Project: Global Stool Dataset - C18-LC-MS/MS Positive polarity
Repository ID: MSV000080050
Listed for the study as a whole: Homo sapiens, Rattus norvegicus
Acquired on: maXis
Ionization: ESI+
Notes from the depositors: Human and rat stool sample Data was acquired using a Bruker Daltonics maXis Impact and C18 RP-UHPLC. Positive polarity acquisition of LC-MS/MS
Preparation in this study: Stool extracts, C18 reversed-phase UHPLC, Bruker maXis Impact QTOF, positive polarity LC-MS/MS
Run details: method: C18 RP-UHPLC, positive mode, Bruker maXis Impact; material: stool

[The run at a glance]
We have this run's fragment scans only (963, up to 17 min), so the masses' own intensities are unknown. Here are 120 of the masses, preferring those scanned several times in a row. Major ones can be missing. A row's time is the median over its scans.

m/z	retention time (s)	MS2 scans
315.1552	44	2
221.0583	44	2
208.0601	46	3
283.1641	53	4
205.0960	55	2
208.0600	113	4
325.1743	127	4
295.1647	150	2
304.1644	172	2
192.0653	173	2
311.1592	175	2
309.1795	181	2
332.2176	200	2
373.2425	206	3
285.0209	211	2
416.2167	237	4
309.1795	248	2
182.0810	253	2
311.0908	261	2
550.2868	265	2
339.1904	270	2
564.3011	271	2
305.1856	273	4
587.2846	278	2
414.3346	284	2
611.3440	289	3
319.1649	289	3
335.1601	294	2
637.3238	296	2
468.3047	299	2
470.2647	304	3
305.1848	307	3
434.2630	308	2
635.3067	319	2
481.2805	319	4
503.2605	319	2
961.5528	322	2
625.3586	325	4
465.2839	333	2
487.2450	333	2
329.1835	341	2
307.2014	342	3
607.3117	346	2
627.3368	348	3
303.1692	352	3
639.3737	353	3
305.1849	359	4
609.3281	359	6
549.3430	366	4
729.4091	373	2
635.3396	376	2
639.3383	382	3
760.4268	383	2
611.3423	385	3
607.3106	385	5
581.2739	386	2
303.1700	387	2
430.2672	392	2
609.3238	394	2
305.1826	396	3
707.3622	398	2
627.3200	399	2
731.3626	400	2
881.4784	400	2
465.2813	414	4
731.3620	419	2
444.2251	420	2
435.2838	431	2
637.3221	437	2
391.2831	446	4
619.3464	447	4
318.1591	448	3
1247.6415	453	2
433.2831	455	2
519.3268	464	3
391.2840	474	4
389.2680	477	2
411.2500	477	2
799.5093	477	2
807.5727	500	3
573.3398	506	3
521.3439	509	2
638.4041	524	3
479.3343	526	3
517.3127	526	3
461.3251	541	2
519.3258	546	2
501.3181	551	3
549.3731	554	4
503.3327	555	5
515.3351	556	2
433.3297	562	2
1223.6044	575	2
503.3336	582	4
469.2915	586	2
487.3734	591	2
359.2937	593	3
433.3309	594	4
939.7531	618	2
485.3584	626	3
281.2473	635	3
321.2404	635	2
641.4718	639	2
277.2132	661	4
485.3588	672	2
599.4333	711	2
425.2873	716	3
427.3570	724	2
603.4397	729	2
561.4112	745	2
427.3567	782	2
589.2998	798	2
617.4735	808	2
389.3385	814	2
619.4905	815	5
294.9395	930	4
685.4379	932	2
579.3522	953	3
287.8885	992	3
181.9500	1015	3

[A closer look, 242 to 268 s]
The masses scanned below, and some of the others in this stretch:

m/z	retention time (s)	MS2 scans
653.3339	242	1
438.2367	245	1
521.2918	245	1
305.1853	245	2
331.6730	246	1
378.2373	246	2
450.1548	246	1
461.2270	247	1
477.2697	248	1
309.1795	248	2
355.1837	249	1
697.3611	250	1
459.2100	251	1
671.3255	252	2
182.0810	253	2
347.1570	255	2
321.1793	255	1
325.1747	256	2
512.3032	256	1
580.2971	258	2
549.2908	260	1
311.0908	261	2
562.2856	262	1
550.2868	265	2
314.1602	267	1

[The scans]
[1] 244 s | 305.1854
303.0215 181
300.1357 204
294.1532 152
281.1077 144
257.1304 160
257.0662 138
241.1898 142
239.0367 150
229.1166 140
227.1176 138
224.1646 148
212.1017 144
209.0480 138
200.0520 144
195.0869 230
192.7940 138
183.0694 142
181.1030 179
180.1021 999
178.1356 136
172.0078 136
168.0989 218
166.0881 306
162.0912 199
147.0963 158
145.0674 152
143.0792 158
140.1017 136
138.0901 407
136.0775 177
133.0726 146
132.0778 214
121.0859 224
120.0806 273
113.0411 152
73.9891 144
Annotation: Tentative composition C17H25N2O3+. Some main peaks are unassigned, so the spectrum may be mixed.

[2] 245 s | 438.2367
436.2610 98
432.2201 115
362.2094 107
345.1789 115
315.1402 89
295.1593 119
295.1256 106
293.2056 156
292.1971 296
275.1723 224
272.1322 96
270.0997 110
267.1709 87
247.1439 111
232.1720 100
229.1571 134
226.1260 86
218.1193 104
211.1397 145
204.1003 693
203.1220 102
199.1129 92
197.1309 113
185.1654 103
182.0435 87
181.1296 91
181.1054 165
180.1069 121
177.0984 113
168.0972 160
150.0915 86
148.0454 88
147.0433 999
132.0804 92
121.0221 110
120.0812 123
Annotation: Tentatively Dicoumaroyl Spermidine, O=C(C=Cc1ccc(O)cc1)NCCCCNCCCNC(=O)C=Cc1ccc(O)cc1 (C25H31N3O4, [M+H]+). Confidence 0.50.
Structure candidates for C25H31N3O4 [M+H]+, most likely first: 0.50 Dicoumaroyl Spermidine, O=C(C=Cc1ccc(O)cc1)NCCCCNCCCNC(=O)C=Cc1ccc(O)cc1; 0.50 not listed
Assigned peaks: 362.2094: C24H28NO2+ (CH4N2O2 lost); 345.1789: C19H25N2O4+ (C6H7N lost); 270.0997: C15H14N2O3+•; 247.1439: C14H19N2O2+; 229.1571: C16H21O+; 204.1003: C12H14NO2+; 197.1309: C15H17+; 182.0435: C8H8NO4+; 168.0972: C4H14N3O4+; 150.0915: C9H12NO+; 147.0433: C9H7O2+; 132.0804: C9H10N+; 120.0812: C8H10N+

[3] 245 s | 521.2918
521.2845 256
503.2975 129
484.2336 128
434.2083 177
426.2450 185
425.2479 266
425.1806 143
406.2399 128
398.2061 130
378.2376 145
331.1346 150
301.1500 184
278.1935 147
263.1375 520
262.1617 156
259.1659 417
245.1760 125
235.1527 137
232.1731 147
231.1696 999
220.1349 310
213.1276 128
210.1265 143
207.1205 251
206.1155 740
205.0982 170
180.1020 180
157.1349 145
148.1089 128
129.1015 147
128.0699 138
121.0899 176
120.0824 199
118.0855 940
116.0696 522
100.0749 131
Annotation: By mass alone: 129.1015 C6H13N2O+, 128.0699 C6H10NO2+, 118.0855 C5H12NO2+, 100.0749 C5H10NO+.

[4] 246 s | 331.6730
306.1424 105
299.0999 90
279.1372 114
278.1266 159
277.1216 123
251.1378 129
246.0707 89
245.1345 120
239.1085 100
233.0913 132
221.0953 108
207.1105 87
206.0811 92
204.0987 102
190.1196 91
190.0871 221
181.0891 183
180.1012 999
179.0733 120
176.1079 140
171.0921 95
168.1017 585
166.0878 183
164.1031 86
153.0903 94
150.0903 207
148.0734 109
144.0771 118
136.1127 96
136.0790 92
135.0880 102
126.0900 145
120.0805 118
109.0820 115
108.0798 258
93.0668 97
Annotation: By mass alone: 120.0805 C8H10N+, 108.0798 C7H10N+.

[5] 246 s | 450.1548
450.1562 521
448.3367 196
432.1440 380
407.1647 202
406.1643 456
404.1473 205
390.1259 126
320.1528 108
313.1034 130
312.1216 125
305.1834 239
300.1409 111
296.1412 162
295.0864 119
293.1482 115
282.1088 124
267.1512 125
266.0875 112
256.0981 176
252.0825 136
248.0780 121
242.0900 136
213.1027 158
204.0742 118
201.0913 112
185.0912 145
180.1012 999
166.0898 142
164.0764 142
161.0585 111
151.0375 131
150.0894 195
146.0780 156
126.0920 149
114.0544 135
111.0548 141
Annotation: Precursor loses H2O to 432.1440, CO2 to 406.1643. By mass alone: 114.0544 C5H8NO2+, 111.0548 C5H7N2O+.

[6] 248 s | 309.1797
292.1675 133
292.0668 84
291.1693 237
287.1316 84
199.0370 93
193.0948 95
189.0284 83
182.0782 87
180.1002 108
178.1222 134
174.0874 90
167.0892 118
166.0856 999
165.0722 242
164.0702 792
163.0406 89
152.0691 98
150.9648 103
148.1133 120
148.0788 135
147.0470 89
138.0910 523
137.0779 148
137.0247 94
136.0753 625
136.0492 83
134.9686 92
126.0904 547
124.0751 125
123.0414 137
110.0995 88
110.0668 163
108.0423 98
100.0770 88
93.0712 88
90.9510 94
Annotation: Tentative composition C16H25N2O4+. A better scan would help confirm this. Confidence 0.74.
Assigned peaks: 291.1693: C16H23N2O3+ (H2O lost); 178.1222: C11H16NO+; 166.0856: C9H12NO2+; 164.0702: C9H10NO2+; 152.0691: C8H10NO2+; 138.0910: C8H12NO+; 136.0753: C8H10NO+; 126.0904: C7H12NO+; 124.0751: C7H10NO+

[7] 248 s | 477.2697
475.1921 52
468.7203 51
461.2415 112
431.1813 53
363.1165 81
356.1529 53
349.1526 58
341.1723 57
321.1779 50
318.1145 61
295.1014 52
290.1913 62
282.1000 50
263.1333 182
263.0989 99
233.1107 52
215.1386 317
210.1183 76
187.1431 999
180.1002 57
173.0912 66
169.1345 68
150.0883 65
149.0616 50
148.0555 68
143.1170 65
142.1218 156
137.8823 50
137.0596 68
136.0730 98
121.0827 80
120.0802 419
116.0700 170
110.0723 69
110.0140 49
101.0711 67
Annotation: Tentative composition C24H37N4O6+. Confidence 0.61.
Structure candidates for C24H36N4O6 [M+H]+, most likely first: 0.05 CC(C)CC(NC(=O)C(N)C(C)O)C(=O)NC(Cc1ccccc1)C(=O)N1CCCC1C(=O)O (in silico); 0.04 CCC(C)C(NC(=O)C(N)C(C)O)C(=O)NC(Cc1ccccc1)C(=O)N1CCCC1C(=O)O (in silico); 0.03 CNCCCCC(NC(=O)C(C)O)C(=O)NC(Cc1ccccc1)C(=O)N1CCCC1C(=O)O (in silico); 0.88 not listed
Assigned peaks: 349.1526: C21H21N2O3+; 263.1333: C9H19N4O5+; 215.1386: C10H19N2O3+; 187.1431: C9H19N2O2+; 173.0912: C7H13N2O3+; 143.1170: C7H15N2O+; 142.1218: C8H16NO+; 137.0596: C8H9O2+; 120.0802: C8H10N+; 116.0700: C5H10NO2+; 101.0711: C4H9N2O+

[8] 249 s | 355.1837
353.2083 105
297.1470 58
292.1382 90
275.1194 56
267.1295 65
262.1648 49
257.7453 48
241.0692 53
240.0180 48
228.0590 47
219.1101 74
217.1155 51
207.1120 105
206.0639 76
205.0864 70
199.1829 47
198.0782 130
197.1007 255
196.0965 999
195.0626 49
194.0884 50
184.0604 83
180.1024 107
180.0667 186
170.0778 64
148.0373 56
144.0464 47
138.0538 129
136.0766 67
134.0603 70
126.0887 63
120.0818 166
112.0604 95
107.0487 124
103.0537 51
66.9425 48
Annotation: By mass alone: 107.0487 C7H7O+, 103.0537 C8H7+.

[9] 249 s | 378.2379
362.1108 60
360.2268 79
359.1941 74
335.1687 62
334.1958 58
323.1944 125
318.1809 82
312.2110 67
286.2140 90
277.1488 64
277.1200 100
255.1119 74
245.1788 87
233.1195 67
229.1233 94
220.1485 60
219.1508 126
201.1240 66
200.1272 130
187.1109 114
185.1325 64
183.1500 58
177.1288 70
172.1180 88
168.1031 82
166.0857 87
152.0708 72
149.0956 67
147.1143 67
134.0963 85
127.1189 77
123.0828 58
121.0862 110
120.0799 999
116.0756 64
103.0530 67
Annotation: Tentative composition C20H32N3O4+. Confidence 0.80.
Assigned peaks: 360.2268: C20H30N3O3+ (H2O lost); 323.1944: C17H27N2O4+ (C3H5N lost); 318.1809: C17H24N3O3+ (C3H8O lost); 200.1272: C10H18NO3+; 187.1109: C13H15O+; 185.1325: C14H17+; 166.0857: C9H12NO2+; 152.0708: C8H10NO2+; 149.0956: C10H13O+; 134.0963: C9H12N+; 120.0799: C8H10N+; 103.0530: C8H7+

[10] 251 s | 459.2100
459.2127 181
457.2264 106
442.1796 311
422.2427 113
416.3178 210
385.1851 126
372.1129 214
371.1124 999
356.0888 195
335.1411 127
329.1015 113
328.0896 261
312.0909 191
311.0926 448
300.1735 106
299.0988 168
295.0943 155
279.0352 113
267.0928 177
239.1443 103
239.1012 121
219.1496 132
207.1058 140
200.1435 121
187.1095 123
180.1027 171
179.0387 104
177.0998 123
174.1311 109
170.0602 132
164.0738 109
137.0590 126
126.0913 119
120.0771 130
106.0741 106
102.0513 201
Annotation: By mass alone: 126.0913 C7H12NO+.

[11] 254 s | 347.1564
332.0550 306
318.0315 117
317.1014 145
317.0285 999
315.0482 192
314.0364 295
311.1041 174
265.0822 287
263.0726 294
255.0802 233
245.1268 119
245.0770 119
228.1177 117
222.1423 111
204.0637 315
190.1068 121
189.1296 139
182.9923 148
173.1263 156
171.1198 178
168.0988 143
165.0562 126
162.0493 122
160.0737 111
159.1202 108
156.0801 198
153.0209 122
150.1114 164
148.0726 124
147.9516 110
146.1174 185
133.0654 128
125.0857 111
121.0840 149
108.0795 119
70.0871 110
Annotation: By mass alone: 156.0801 C11H10N+, 150.1114 C6H16NO3+, 146.1174 C7H16NO2+.

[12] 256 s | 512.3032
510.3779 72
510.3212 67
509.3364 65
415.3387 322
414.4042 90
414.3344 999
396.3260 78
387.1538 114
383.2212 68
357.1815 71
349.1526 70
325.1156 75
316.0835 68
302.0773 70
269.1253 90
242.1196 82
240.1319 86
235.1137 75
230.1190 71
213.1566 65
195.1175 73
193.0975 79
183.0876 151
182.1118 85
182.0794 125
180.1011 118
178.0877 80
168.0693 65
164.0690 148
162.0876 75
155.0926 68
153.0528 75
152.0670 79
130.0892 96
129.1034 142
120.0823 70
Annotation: Tentative composition C27H46NO6S+. Confidence 0.53.
Assigned peaks: 414.3344: C27H44NO2+ (H2O4S lost); 383.2212: C24H31O4+; 316.0835: C13H18NO6S+; 242.1196: C12H20NO2S+; 235.1137: C14H19OS+; 183.0876: C9H13NO3+•; 168.0693: C5H14NO3S+; 164.0690: C9H10NO2+

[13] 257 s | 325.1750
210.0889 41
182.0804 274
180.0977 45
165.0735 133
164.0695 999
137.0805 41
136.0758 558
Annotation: Tentative composition C16H25N2O5+. This spectrum alone may not be enough to confirm it. Confidence 0.72.
Assigned peaks: 182.0804: C9H12NO3+; 164.0695: C9H10NO2+; 136.0758: C8H10NO+

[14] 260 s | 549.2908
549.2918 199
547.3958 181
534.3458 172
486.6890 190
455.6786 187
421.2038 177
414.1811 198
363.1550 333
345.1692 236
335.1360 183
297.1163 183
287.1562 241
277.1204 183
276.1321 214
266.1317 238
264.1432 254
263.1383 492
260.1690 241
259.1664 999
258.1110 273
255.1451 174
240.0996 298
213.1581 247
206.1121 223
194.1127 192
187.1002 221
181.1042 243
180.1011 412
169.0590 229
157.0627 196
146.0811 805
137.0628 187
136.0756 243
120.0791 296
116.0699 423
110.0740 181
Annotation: By mass alone: 146.0811 C6H12NO3+, 136.0756 C8H10NO+, 116.0699 C5H10NO2+. Possible markers: 136.0756 (tyrosine immonium).

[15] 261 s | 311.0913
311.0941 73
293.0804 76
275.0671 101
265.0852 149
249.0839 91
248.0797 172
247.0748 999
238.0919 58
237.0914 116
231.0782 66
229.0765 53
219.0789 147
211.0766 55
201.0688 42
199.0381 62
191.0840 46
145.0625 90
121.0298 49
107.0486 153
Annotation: Tentative composition C18H15O5+. A better scan would help confirm this. Confidence 0.77.
Assigned peaks: 293.0804: C18H13O4+ (H2O lost); 265.0852: C17H13O3+ (CH2O2 lost); 247.0748: C17H11O2+ (CH2O2 + H2O lost); 219.0789: C16H11O+ (C2H4O4 lost); 201.0688: C16H9+; 199.0381: C12H7O3+; 191.0840: C15H11+; 107.0486: C7H7O+

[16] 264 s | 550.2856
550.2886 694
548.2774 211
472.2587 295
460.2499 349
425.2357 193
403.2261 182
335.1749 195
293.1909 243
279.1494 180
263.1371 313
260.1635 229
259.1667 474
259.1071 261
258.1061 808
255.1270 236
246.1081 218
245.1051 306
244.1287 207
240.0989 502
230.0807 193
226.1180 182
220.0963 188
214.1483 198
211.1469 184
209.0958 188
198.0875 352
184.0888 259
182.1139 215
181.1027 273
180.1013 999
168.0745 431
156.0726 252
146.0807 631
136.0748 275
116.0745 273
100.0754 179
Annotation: By mass alone: 146.0807 C6H12NO3+, 136.0748 C8H10NO+, 100.0754 C5H10NO+. Possible markers: 136.0748 (tyrosine immonium).

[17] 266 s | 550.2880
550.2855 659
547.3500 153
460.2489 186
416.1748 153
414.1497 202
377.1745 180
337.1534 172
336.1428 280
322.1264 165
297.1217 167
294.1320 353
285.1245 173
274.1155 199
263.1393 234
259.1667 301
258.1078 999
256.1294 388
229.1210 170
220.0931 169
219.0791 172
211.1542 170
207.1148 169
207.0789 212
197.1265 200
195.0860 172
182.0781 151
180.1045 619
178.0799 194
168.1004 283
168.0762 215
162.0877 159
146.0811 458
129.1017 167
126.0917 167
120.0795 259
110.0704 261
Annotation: By mass alone: 168.0762 C7H10N3O2+, 146.0811 C6H12NO3+, 129.1017 C6H13N2O+, 110.0704 C5H8N3+. Possible markers: 110.0704 (histidine immonium).

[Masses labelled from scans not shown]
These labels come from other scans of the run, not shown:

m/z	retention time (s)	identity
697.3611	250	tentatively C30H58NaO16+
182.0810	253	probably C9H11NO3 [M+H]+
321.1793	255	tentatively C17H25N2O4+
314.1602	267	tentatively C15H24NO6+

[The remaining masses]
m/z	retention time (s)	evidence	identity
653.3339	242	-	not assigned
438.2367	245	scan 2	tentatively Dicoumaroyl Spermidine, C25H31N3O4 [M+H]+
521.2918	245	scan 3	not assigned
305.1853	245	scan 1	tentatively C17H25N2O3+ (the spectrum may be mixed)
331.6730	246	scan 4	not assigned
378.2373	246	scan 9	tentatively C20H32N3O4+
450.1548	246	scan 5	not assigned
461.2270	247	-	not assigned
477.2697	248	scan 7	tentatively C24H37N4O6+
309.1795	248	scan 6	tentatively C16H25N2O4+
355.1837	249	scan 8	not assigned
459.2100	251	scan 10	not assigned
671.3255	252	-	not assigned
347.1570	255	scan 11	not assigned
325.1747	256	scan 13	tentatively C16H25N2O5+
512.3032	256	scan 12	tentatively C27H46NO6S+
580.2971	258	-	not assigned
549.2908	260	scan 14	not assigned
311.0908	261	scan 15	tentatively C18H15O5+
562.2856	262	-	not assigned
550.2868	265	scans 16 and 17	not assigned